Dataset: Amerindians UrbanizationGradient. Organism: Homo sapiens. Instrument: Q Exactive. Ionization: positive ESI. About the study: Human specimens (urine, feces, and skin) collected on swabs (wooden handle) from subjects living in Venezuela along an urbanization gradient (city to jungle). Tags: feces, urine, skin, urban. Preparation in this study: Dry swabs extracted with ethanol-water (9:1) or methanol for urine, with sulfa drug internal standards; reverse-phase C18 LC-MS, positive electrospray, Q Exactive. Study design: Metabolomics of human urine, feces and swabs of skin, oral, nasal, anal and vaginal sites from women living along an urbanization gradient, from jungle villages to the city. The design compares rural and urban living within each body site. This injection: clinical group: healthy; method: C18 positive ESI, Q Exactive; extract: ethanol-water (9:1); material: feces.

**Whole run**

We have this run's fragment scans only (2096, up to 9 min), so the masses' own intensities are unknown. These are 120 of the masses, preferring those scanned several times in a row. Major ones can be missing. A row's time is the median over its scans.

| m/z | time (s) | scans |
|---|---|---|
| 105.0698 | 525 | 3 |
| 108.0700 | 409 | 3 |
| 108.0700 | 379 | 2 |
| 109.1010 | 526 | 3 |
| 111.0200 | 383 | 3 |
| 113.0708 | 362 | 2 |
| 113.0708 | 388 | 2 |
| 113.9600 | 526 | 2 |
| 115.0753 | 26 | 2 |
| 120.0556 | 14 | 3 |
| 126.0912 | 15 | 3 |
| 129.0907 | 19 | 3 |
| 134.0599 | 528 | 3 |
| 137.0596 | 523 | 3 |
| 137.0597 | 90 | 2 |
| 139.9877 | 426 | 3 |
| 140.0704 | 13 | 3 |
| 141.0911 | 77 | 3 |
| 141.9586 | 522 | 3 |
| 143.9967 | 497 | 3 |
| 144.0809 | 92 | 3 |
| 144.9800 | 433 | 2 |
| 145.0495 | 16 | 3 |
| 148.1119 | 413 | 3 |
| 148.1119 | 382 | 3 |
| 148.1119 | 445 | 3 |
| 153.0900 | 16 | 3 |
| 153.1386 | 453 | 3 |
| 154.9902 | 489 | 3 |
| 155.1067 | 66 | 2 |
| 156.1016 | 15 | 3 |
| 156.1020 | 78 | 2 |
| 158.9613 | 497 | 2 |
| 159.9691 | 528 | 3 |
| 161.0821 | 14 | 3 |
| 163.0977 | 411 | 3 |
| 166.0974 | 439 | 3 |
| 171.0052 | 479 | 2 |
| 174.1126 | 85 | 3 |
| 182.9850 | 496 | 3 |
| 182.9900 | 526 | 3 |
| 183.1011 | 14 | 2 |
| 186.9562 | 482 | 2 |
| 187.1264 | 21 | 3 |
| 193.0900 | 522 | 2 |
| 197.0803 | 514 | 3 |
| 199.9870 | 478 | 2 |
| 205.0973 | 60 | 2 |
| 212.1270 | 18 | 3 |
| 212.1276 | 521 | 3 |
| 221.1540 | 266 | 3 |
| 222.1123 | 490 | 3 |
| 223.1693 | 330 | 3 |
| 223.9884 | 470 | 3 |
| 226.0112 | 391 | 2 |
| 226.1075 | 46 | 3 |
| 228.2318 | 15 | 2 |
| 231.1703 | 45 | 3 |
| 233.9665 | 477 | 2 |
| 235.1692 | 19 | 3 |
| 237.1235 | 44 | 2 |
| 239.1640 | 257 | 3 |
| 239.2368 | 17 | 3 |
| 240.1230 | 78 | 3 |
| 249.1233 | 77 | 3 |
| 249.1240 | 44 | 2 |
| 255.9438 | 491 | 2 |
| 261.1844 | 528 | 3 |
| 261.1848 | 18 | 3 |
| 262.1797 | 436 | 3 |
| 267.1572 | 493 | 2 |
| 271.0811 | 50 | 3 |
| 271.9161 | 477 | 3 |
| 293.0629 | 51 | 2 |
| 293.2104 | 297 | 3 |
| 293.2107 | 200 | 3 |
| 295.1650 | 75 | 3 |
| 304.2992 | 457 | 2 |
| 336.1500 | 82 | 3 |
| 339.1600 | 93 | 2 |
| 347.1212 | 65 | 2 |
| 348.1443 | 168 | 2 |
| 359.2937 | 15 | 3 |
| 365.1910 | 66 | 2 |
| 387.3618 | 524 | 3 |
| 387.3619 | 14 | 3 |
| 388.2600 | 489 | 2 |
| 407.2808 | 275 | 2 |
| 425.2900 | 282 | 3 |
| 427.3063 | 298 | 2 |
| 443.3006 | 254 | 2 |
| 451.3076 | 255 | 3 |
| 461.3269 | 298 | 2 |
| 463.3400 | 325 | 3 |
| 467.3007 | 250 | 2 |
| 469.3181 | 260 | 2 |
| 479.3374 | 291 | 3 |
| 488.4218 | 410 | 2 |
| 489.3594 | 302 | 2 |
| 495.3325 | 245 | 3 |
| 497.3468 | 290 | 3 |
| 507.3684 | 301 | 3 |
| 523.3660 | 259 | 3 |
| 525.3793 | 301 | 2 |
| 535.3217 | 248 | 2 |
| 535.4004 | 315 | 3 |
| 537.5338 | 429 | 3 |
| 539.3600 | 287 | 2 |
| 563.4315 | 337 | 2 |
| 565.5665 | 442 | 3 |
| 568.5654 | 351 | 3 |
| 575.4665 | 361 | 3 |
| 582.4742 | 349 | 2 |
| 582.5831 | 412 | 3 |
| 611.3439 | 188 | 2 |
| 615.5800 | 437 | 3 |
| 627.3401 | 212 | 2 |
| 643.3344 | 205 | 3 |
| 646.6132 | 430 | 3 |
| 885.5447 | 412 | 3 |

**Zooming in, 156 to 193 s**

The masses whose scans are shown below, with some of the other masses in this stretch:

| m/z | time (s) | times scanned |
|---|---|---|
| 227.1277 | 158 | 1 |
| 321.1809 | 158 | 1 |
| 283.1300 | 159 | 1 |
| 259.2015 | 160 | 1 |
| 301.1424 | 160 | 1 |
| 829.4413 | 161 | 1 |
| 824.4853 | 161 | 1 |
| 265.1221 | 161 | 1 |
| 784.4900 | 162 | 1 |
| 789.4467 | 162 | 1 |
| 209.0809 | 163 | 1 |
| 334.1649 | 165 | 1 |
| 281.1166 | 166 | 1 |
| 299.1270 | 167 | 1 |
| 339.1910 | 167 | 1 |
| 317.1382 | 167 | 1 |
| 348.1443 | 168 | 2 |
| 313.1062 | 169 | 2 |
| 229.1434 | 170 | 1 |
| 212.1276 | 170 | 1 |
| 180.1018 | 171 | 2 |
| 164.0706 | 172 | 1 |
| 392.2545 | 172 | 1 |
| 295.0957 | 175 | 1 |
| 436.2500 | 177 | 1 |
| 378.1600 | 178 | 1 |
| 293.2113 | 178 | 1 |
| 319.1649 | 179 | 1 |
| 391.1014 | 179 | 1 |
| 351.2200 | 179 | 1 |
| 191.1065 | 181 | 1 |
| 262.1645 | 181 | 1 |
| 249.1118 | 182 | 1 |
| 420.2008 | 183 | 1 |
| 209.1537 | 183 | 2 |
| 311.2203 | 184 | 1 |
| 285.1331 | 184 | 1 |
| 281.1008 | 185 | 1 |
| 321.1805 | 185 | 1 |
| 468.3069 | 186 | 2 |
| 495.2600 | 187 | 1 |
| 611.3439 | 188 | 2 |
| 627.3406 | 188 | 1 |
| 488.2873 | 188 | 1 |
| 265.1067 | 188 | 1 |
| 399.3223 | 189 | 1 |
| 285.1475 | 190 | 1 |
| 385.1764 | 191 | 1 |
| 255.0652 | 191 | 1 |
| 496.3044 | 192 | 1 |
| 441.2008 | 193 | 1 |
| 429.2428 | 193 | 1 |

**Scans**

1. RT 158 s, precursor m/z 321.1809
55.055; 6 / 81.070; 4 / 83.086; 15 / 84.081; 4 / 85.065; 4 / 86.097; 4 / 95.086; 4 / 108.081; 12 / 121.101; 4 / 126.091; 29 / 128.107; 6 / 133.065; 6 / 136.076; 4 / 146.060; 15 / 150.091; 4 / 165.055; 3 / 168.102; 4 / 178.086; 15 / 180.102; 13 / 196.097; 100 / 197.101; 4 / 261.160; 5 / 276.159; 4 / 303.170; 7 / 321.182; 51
Best ion formula, uncertain: C17H25N2O4+. Estimated probability 0.81.
Annotated peaks:
321.182 = C17H25N2O4+ (precursor)
303.170 = C17H23N2O3+ loss of H2O
261.160 = C15H21N2O2+ loss of C2H4O2
196.097 = C10H14NO3+
180.102 = C10H14NO2+
178.086 = C10H12NO2+
168.102 = C9H14NO2+
150.091 = C9H12NO+
146.060 = C9H8NO+
133.065 = C9H9O+
128.107 = C7H14NO+
126.091 = C7H12NO+
108.081 = C7H10N+
95.086 = C7H11+
83.086 = C6H11+
81.070 = C6H9+
55.055 = C4H7+

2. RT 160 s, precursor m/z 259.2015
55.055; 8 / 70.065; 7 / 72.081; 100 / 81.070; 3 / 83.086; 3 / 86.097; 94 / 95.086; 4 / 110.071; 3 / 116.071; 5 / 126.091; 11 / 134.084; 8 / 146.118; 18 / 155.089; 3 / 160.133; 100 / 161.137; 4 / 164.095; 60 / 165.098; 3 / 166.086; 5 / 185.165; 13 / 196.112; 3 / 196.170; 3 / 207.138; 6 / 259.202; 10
C13H27N2O3+; most likely C13H26N2O3 as [M+H]+. No structure assigned. Estimated probability 0.95. Likely class: Carboxylic acids and derivatives.
Annotated peaks:
259.202 = C13H27N2O3+ (precursor)
185.165 = C10H21N2O+ loss of C3H6O2
160.133 = C8H18NO2+ loss of C5H9NO
146.118 = C7H16NO2+
126.091 = C7H12NO+
116.071 = C5H10NO2+
86.097 = C5H12N+
72.081 = C4H10N+
70.065 = C4H8N+
55.055 = C4H7+
Candidates for C13H26N2O3 [M+H]+, with the chance of each:
CCOC(=O)C(NC(=O)C(N)C(C)C)C(C)CC (in silico) 0.13
not listed 0.87

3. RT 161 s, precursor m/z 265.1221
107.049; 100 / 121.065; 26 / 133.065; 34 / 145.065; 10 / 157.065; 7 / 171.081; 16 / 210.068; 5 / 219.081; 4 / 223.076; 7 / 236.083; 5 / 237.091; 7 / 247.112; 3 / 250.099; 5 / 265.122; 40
Composition C18H17O2+; not identified further. Estimated probability 1.00.
Annotated peaks:
265.122 = C18H17O2+ (precursor)
237.091 = C16H13O2+ loss of C2H4
223.076 = C15H11O2+ loss of C3H6
171.081 = C12H11O+ loss of C6H6O
157.065 = C11H9O+
145.065 = C10H9O+
133.065 = C9H9O+
121.065 = C8H9O+
107.049 = C7H7O+

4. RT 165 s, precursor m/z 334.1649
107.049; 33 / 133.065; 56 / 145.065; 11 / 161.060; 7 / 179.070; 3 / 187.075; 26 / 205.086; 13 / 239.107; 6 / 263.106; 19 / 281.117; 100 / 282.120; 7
C18H24NO5+; most likely C18H20O5 as [M+NH4]+. No structure assigned. Estimated probability 0.99.
Annotated peaks:
281.117 = C18H17O3+ loss of 2 H2O + NH3
263.106 = C18H15O2+
239.107 = C16H15O2+
205.086 = C12H13O3+
187.075 = C12H11O2+
161.060 = C10H9O2+
145.065 = C10H9O+
133.065 = C9H9O+
107.049 = C7H7O+

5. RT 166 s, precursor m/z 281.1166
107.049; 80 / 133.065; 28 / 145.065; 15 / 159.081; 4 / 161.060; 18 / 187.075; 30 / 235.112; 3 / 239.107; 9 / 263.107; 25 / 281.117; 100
Appears at about the same time as scan 4, and together they fit one molecule, C18H20O5, as [M+NH4]+ there and [M+H-2H2O]+ here. That would make the ion C18H17O3+.
Annotated peaks:
281.117 = C18H17O3+ (precursor)
263.107 = C18H15O2+ loss of H2O
239.107 = C16H15O2+ loss of C2H2O
187.075 = C12H11O2+ loss of C6H6O
161.060 = C10H9O2+
159.081 = C11H11O+
145.065 = C10H9O+
133.065 = C9H9O+
107.049 = C7H7O+

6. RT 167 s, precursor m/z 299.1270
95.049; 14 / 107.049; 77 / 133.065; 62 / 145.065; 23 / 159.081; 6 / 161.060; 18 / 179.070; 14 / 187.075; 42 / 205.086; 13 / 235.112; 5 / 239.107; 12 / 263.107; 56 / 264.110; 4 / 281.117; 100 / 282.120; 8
Appears at about the same time as scan 4, and the two masses fit one molecule, C18H20O5, as [M+NH4]+ there and [M+H-H2O]+ here. From this scan alone: Neutral formula C18H18O4 ([M+H]+); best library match Enterolactone, SMILES c1ccc(CC2COC(=O)C2Cc2cccc(O)c2)cc1O. (Lignans, neolignans and related compounds / Furanoid lignans).
Annotated peaks:
281.117 = C18H17O3+ loss of H2O
263.107 = C18H15O2+ loss of 2 H2O
239.107 = C16H15O2+ loss of C2H4O2
235.112 = C17H15O+ loss of CH2O2 + H2O
205.086 = C12H13O3+ loss of C6H6O
187.075 = C12H11O2+
179.070 = C10H11O3+
161.060 = C10H9O2+
159.081 = C11H11O+
145.065 = C10H9O+
133.065 = C9H9O+
107.049 = C7H7O+

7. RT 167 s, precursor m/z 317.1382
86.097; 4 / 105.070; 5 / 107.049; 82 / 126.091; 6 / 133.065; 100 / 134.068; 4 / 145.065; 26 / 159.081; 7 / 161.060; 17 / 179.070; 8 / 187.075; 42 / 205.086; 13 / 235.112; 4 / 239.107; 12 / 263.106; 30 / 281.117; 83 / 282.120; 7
Appears at about the same time as scan 4, and together they fit one molecule, C18H20O5, as [M+NH4]+ there and [M+H]+ here. So this ion is probably C18H21O5+.
Annotated peaks:
281.117 = C18H17O3+ loss of 2 H2O
263.106 = C18H15O2+ loss of 3 H2O
239.107 = C16H15O2+ loss of C2H6O3
205.086 = C12H13O3+
187.075 = C12H11O2+
179.070 = C10H11O3+
161.060 = C10H9O2+
159.081 = C11H11O+
145.065 = C10H9O+
133.065 = C9H9O+
107.049 = C7H7O+
105.070 = C8H9+

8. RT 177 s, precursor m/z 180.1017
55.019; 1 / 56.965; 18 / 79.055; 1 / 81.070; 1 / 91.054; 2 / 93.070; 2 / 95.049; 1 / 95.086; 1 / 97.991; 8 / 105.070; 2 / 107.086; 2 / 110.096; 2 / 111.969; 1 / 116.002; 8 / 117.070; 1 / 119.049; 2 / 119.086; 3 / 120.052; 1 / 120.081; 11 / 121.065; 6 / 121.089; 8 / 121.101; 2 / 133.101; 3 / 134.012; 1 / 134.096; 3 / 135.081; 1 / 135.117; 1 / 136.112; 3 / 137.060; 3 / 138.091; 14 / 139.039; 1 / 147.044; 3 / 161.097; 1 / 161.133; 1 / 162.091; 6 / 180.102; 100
Composition C10H14NO2+; not identified further. Estimated probability 0.99.
Annotated peaks:
180.102 = C10H14NO2+ (precursor)
162.091 = C10H12NO+ loss of H2O
138.091 = C8H12NO+ loss of C2H2O
137.060 = C8H9O2+ loss of C2H5N
136.112 = C9H14N+ loss of CO2
135.081 = C9H11O+ loss of CH3NO
134.096 = C9H12N+ loss of CH2O2
121.065 = C8H9O+ loss of C2H5NO
120.081 = C8H10N+ loss of C2H4O2
119.086 = C9H11+ loss of CH3NO2
119.049 = C8H7O+ loss of C2H7NO
117.070 = C9H9+ loss of CH5NO2
110.096 = C7H12N+ loss of C3H2O2
107.086 = C8H11+ loss of C2H3NO2
105.070 = C8H9+ loss of C2H5NO2
95.086 = C7H11+ loss of C3H3NO2
95.049 = C6H7O+ loss of C4H7NO
93.070 = C7H9+ loss of C3H5NO2
91.054 = C7H7+ loss of C3H7NO2
81.070 = C6H9+ loss of C4H5NO2
79.055 = C6H7+
55.019 = C3H3O+

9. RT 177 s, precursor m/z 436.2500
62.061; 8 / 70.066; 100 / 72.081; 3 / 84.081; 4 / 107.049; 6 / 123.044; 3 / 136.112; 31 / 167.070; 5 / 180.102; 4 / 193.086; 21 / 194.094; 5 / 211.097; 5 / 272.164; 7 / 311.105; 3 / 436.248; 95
Best ion formula, uncertain: C27H34NO4+. Estimated probability 0.55.
Annotated peaks:
436.248 = C27H34NO4+ (precursor)
272.164 = C17H22NO2+
211.097 = C11H15O4+
193.086 = C11H13O3+
180.102 = C10H14NO2+
167.070 = C9H11O3+
136.112 = C9H14N+
107.049 = C7H7O+
70.066 = C4H8N+
62.061 = C2H8NO+

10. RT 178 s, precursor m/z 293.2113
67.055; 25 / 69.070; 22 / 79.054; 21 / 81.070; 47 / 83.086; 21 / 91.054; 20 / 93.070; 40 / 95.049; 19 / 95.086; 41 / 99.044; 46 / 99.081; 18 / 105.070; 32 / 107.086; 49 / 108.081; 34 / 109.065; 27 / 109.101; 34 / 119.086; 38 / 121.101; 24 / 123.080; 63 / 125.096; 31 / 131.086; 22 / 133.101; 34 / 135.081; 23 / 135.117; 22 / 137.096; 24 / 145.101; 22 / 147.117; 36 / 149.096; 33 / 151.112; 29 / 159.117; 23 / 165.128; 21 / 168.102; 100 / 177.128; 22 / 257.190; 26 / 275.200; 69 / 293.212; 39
Losses from the precursor: H2O to 275.200, 2 H2O to 257.190. Low-mass fragments fit 159.117 C12H15+, 147.117 C11H15+, 145.101 C11H13+, 135.117 C10H15+, 133.101 C10H13+, 131.086 C10H11+, 119.086 C9H11+, 109.101 C8H13+, 107.086 C8H11+, 105.070 C8H9+, 95.086 C7H11+, 93.070 C7H9+, 91.054 C7H7+, 83.086 C6H11+, 81.070 C6H9+, 79.054 C6H7+, 69.070 C5H9+, 67.055 C5H7+. Commonly read as 91.054 (benzyl or tropylium), though other structures fit. No formula scored well. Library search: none.

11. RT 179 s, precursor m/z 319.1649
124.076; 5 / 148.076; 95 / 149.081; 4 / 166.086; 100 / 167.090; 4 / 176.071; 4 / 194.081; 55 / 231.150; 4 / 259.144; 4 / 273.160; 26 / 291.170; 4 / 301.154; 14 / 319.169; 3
C17H23N2O4+; most likely C17H22N2O4 as [M+H]+. No structure assigned. Estimated probability 0.96.
Annotated peaks:
319.169 = C17H23N2O4+ (precursor)
301.154 = C17H21N2O3+ loss of H2O
291.170 = C16H23N2O3+ loss of CO
273.160 = C16H21N2O2+ loss of CH2O2
231.150 = C14H19N2O+ loss of C3H4O3
194.081 = C10H12NO3+
176.071 = C10H10NO2+
166.086 = C9H12NO2+
148.076 = C9H10NO+
124.076 = C7H10NO+

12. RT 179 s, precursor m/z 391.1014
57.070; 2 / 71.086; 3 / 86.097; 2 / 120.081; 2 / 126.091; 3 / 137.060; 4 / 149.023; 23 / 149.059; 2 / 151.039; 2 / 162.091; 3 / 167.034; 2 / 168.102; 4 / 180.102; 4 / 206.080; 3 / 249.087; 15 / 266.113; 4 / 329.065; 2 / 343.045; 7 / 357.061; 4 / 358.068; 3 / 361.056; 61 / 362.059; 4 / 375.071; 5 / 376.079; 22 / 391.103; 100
Best ion formula, uncertain: C19H19O9+. Estimated probability 0.59. Likely class: Flavonoids.
Annotated peaks:
391.103 = C19H19O9+ (precursor)
376.079 = C18H16O9+•
375.071 = C18H15O9+ loss of CH4
361.056 = C17H13O9+ loss of C2H6
357.061 = C18H13O8+
343.045 = C17H11O8+
149.023 = C8H5O3+
137.060 = C8H9O2+
71.086 = C5H11+
Candidates for C19H18O9 [M+H]+, with the chance of each:
COc1cc(-c2oc3c(OC)c(O)c(OC)c(O)c3c(=O)c2OC)ccc1O 0.05
5,3',4'-Trihydroxy-3,6,7,8-tetramethoxyflavone, COc1c(OC)c(O)c2c(=O)c(OC)c(-c3ccc(O)c(O)c3)oc2c1OC 0.04
COc1cc(-c2oc3c(OC)c(OC)c(O)c(OC)c3c(=O)c2O)ccc1O 0.03
not listed 0.88

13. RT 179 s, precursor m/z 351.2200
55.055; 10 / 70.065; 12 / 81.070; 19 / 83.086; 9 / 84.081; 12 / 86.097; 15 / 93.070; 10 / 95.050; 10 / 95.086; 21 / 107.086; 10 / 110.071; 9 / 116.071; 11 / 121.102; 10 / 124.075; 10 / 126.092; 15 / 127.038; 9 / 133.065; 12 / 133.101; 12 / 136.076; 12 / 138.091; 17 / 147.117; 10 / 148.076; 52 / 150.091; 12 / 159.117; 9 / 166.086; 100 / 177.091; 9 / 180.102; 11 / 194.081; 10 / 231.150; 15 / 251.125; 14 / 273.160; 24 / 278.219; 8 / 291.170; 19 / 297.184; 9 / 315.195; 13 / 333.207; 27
Low-mass fragments fit 159.117 C12H15+, 147.117 C11H15+, 133.101 C10H13+, 116.071 C5H10NO2+, 107.086 C8H11+, 95.086 C7H11+, 93.070 C7H9+, 86.097 C5H12N+, 84.081 C5H10N+, 83.086 C6H11+, 81.070 C6H9+, 70.065 C4H8N+, 55.055 C4H7+. Commonly read as 86.097 (leucine or isoleucine immonium), though other structures fit. No formula scored well. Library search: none.

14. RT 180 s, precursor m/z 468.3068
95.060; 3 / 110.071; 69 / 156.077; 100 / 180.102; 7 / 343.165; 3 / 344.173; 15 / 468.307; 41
C24H42N3O6+; most likely C24H41N3O6 as [M+H]+. No structure assigned. Estimated probability 0.95. Likely class: Carboxylic acids and derivatives.
Annotated peaks:
468.307 = C24H42N3O6+ (precursor)
180.102 = C10H14NO2+
156.077 = C6H10N3O2+
110.071 = C5H8N3+

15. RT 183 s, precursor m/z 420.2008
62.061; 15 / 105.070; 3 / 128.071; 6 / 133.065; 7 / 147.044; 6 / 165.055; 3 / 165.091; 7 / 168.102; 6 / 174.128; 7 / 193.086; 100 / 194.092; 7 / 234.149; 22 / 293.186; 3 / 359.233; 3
Composition C22H30NO7+; not identified further. Estimated probability 1.00.
Annotated peaks:
234.149 = C14H20NO2+
193.086 = C11H13O3+
174.128 = C12H16N+
168.102 = C9H14NO2+
165.091 = C10H13O2+
147.044 = C9H7O2+
133.065 = C9H9O+

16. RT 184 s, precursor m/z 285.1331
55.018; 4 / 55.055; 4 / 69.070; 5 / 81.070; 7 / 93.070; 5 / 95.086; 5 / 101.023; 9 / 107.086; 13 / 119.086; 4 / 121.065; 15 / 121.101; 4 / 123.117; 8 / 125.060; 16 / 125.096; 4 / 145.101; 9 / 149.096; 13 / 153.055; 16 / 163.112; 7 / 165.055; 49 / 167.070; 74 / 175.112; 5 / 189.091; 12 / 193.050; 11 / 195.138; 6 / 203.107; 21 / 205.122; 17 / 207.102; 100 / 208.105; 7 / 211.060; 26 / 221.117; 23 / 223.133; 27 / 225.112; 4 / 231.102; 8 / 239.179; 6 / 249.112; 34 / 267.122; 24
C14H21O6+; most likely C14H20O6 as [M+H]+. No structure assigned. Estimated probability 0.97.
Annotated peaks:
267.122 = C14H19O5+ loss of H2O
249.112 = C14H17O4+ loss of 2 H2O
231.102 = C14H15O3+ loss of 3 H2O
223.133 = C13H19O3+ loss of CH2O3
221.117 = C13H17O3+ loss of CH2O2 + H2O
211.060 = C10H11O5+ loss of C4H10O
207.102 = C12H15O3+ loss of C2H6O3
205.122 = C13H17O2+ loss of CH4O4
203.107 = C13H15O2+
195.138 = C12H19O2+ loss of C2H2O4
189.091 = C12H13O2+
175.112 = C12H15O+
167.070 = C9H11O3+
165.055 = C9H9O3+
163.112 = C11H15O+
153.055 = C8H9O3+
149.096 = C10H13O+
145.101 = C11H13+
125.096 = C8H13O+
125.060 = C7H9O2+
123.117 = C9H15+
121.065 = C8H9O+
119.086 = C9H11+
107.086 = C8H11+
101.023 = C4H5O3+
95.086 = C7H11+
93.070 = C7H9+
81.070 = C6H9+
69.070 = C5H9+
55.055 = C4H7+
55.018 = C3H3O+
Candidates for C14H20O6 [M+H]+, with the chance of each:
Cc1c(CCCC(C)O)oc(CCC(=O)O)c1C(=O)O 0.21
not listed 0.79

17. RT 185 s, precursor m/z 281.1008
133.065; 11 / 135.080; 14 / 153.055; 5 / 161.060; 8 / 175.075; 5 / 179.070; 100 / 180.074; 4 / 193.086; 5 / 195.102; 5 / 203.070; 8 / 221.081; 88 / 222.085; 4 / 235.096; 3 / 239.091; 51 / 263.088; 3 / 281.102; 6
C14H17O6+; most likely C14H16O6 as [M+H]+. No structure assigned. Estimated probability 0.86.
Annotated peaks:
281.102 = C14H17O6+ (precursor)
239.091 = C12H15O5+ loss of C2H2O
221.081 = C12H13O4+ loss of C2H4O2
203.070 = C12H11O3+ loss of C2H6O3
195.102 = C11H15O3+ loss of C3H2O3
193.086 = C11H13O3+ loss of C3H4O3
179.070 = C10H11O3+
175.075 = C11H11O2+
161.060 = C10H9O2+
153.055 = C8H9O3+
135.080 = C9H11O+
133.065 = C9H9O+

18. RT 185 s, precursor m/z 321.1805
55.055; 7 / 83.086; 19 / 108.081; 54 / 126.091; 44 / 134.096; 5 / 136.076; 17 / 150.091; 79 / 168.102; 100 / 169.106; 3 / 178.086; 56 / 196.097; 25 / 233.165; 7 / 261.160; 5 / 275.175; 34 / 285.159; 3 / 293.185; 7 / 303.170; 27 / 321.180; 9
C17H25N2O4+; most likely C17H24N2O4 as [M+H]+. No structure assigned. Estimated probability 0.92.
Annotated peaks:
321.180 = C17H25N2O4+ (precursor)
303.170 = C17H23N2O3+ loss of H2O
293.185 = C16H25N2O3+ loss of CO
275.175 = C16H23N2O2+ loss of CH2O2
261.160 = C15H21N2O2+ loss of C2H4O2
233.165 = C14H21N2O+ loss of C3H4O3
196.097 = C10H14NO3+
178.086 = C10H12NO2+
168.102 = C9H14NO2+
150.091 = C9H12NO+
136.076 = C8H10NO+
134.096 = C9H12N+
126.091 = C7H12NO+
108.081 = C7H10N+
83.086 = C6H11+
55.055 = C4H7+

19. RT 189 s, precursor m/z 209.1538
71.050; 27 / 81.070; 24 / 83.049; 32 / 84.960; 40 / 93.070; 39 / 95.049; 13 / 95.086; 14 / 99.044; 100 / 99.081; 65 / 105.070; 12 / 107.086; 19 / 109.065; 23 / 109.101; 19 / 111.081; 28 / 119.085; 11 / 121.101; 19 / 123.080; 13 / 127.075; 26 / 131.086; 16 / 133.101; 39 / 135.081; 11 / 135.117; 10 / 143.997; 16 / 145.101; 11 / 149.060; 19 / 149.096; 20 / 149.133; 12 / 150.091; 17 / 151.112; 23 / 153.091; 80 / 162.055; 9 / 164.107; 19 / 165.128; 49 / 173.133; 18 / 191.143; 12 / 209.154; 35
C13H21O2+; most likely C13H20O2 as [M+H]+. No structure assigned. Estimated probability 0.80.
Annotated peaks:
209.154 = C13H21O2+ (precursor)
191.143 = C13H19O+ loss of H2O
173.133 = C13H17+ loss of 2 H2O
165.128 = C11H17O+ loss of C2H4O
153.091 = C9H13O2+ loss of C4H8
151.112 = C10H15O+ loss of C3H6O
149.133 = C11H17+ loss of C2H4O2
149.096 = C10H13O+ loss of C3H8O
145.101 = C11H13+
135.117 = C10H15+ loss of C3H6O2
135.081 = C9H11O+ loss of C4H10O
133.101 = C10H13+ loss of C3H8O2
131.086 = C10H11+
127.075 = C7H11O2+ loss of C6H10
123.080 = C8H11O+ loss of C5H10O
119.085 = C9H11+ loss of C4H10O2
111.081 = C7H11O+ loss of C6H10O
109.101 = C8H13+
109.065 = C7H9O+
107.086 = C8H11+
105.070 = C8H9+
99.081 = C6H11O+
99.044 = C5H7O2+
95.086 = C7H11+
95.049 = C6H7O+
93.070 = C7H9+
83.049 = C5H7O+
81.070 = C6H9+
71.050 = C4H7O+

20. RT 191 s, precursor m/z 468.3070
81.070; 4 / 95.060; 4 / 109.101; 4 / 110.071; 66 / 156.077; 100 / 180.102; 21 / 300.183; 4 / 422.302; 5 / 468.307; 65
C24H42N3O6+; most likely C24H41N3O6 as [M+H]+. No structure assigned. Estimated probability 0.93. Likely class: Carboxylic acids and derivatives.
Annotated peaks:
468.307 = C24H42N3O6+ (precursor)
422.302 = C23H40N3O4+ loss of CH2O2
300.183 = C15H26NO5+
180.102 = C10H14NO2+
156.077 = C6H10N3O2+
110.071 = C5H8N3+
95.060 = C5H7N2+

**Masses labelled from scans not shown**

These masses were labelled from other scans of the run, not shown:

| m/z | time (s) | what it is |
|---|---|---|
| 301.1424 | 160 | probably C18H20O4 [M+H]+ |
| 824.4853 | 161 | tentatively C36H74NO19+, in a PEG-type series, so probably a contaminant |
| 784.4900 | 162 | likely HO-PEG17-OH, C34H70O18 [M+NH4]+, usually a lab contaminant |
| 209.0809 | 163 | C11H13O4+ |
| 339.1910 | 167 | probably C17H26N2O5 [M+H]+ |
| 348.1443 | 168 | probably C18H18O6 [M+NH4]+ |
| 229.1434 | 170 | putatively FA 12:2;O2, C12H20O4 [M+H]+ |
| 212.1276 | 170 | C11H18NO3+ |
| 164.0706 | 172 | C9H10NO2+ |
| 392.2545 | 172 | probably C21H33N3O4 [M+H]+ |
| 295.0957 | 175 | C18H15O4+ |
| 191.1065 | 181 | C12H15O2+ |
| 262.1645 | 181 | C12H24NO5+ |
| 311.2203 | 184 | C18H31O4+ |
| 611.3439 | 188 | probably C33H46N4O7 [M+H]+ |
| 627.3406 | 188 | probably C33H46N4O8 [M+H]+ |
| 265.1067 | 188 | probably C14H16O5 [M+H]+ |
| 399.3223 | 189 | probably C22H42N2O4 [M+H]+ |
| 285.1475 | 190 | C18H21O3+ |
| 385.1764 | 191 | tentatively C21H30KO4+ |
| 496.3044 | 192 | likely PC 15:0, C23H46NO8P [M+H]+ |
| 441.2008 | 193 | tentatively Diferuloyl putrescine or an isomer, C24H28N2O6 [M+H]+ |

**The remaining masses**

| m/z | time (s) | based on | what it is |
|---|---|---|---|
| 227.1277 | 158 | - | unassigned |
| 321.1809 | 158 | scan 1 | tentatively C17H25N2O4+ |
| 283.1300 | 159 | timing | probably [M+H-H2O]+ of the molecule that gives 301.1424 (C18H20O4) |
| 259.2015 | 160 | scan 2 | probably C13H26N2O3 [M+H]+ |
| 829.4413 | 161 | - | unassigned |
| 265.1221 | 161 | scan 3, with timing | probably [M+H-2H2O]+ of the molecule that gives 301.1424 (C18H20O4) |
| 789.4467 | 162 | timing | probably [M+Na]+ of the molecule that gives 784.4900 (likely HO-PEG17-OH), usually a lab contaminant |
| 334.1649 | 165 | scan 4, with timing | probably [M+NH4]+ of the molecule that gives 317.1382 (C18H20O5) |
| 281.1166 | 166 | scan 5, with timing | probably [M+H-H2O]+ of the molecule that gives 299.1270 (putatively Enterolactone) |
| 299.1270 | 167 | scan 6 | putatively Enterolactone, C18H18O4 [M+H]+ |
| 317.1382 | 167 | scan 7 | probably C18H20O5 [M+H]+ |
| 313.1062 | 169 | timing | probably [M+H-H2O]+ of the molecule that gives 348.1443 (C18H18O6) |
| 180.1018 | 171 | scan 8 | C10H14NO2+ |
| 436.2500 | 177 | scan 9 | tentatively C27H34NO4+ |
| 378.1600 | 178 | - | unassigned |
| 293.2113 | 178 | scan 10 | unassigned |
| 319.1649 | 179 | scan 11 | probably C17H22N2O4 [M+H]+ |
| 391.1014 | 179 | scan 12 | tentatively C19H19O9+ |
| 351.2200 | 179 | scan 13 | unassigned |
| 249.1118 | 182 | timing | probably [M+H-2H2O]+ of the molecule that gives 285.1331 (C14H20O6) |
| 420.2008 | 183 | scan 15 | C22H30NO7+ |
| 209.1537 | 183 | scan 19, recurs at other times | probably C13H20O2 [M+H]+ (perhaps background, or a peak's tail) |
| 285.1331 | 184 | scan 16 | probably C14H20O6 [M+H]+ |
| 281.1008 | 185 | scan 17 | probably C14H16O6 [M+H]+ |
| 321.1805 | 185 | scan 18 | probably C17H24N2O4 [M+H]+ |
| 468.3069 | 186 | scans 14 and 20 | probably C24H41N3O6 [M+H]+ |
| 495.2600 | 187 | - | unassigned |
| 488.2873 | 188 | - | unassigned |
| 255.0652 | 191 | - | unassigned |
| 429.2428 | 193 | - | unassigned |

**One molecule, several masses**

- At 160 s, 3 masses probably come from one molecule, C18H20O4: 301.1424 [M+H]+, 283.1300 [M+H-H2O]+ and 265.1221 [M+H-2H2O]+.
- At 162 s, 2 masses probably come from one molecule, likely HO-PEG17-OH (C34H70O18), usually a lab contaminant: 784.4900 [M+NH4]+ and 789.4467 [M+Na]+.
- At 167 s, 2 masses probably come from one molecule, putatively Enterolactone (C18H18O4): 299.1270 [M+H]+ and 281.1166 [M+H-H2O]+.
- At 167 s, 2 masses probably come from one molecule, C18H20O5: 317.1382 [M+H]+ and 334.1649 [M+NH4]+.
- At 168 s, 2 masses probably come from one molecule, C18H18O6: 348.1443 [M+NH4]+ and 313.1062 [M+H-H2O]+.
- At 184 s, 2 masses probably come from one molecule, C14H20O6: 285.1331 [M+H]+ and 249.1118 [M+H-2H2O]+.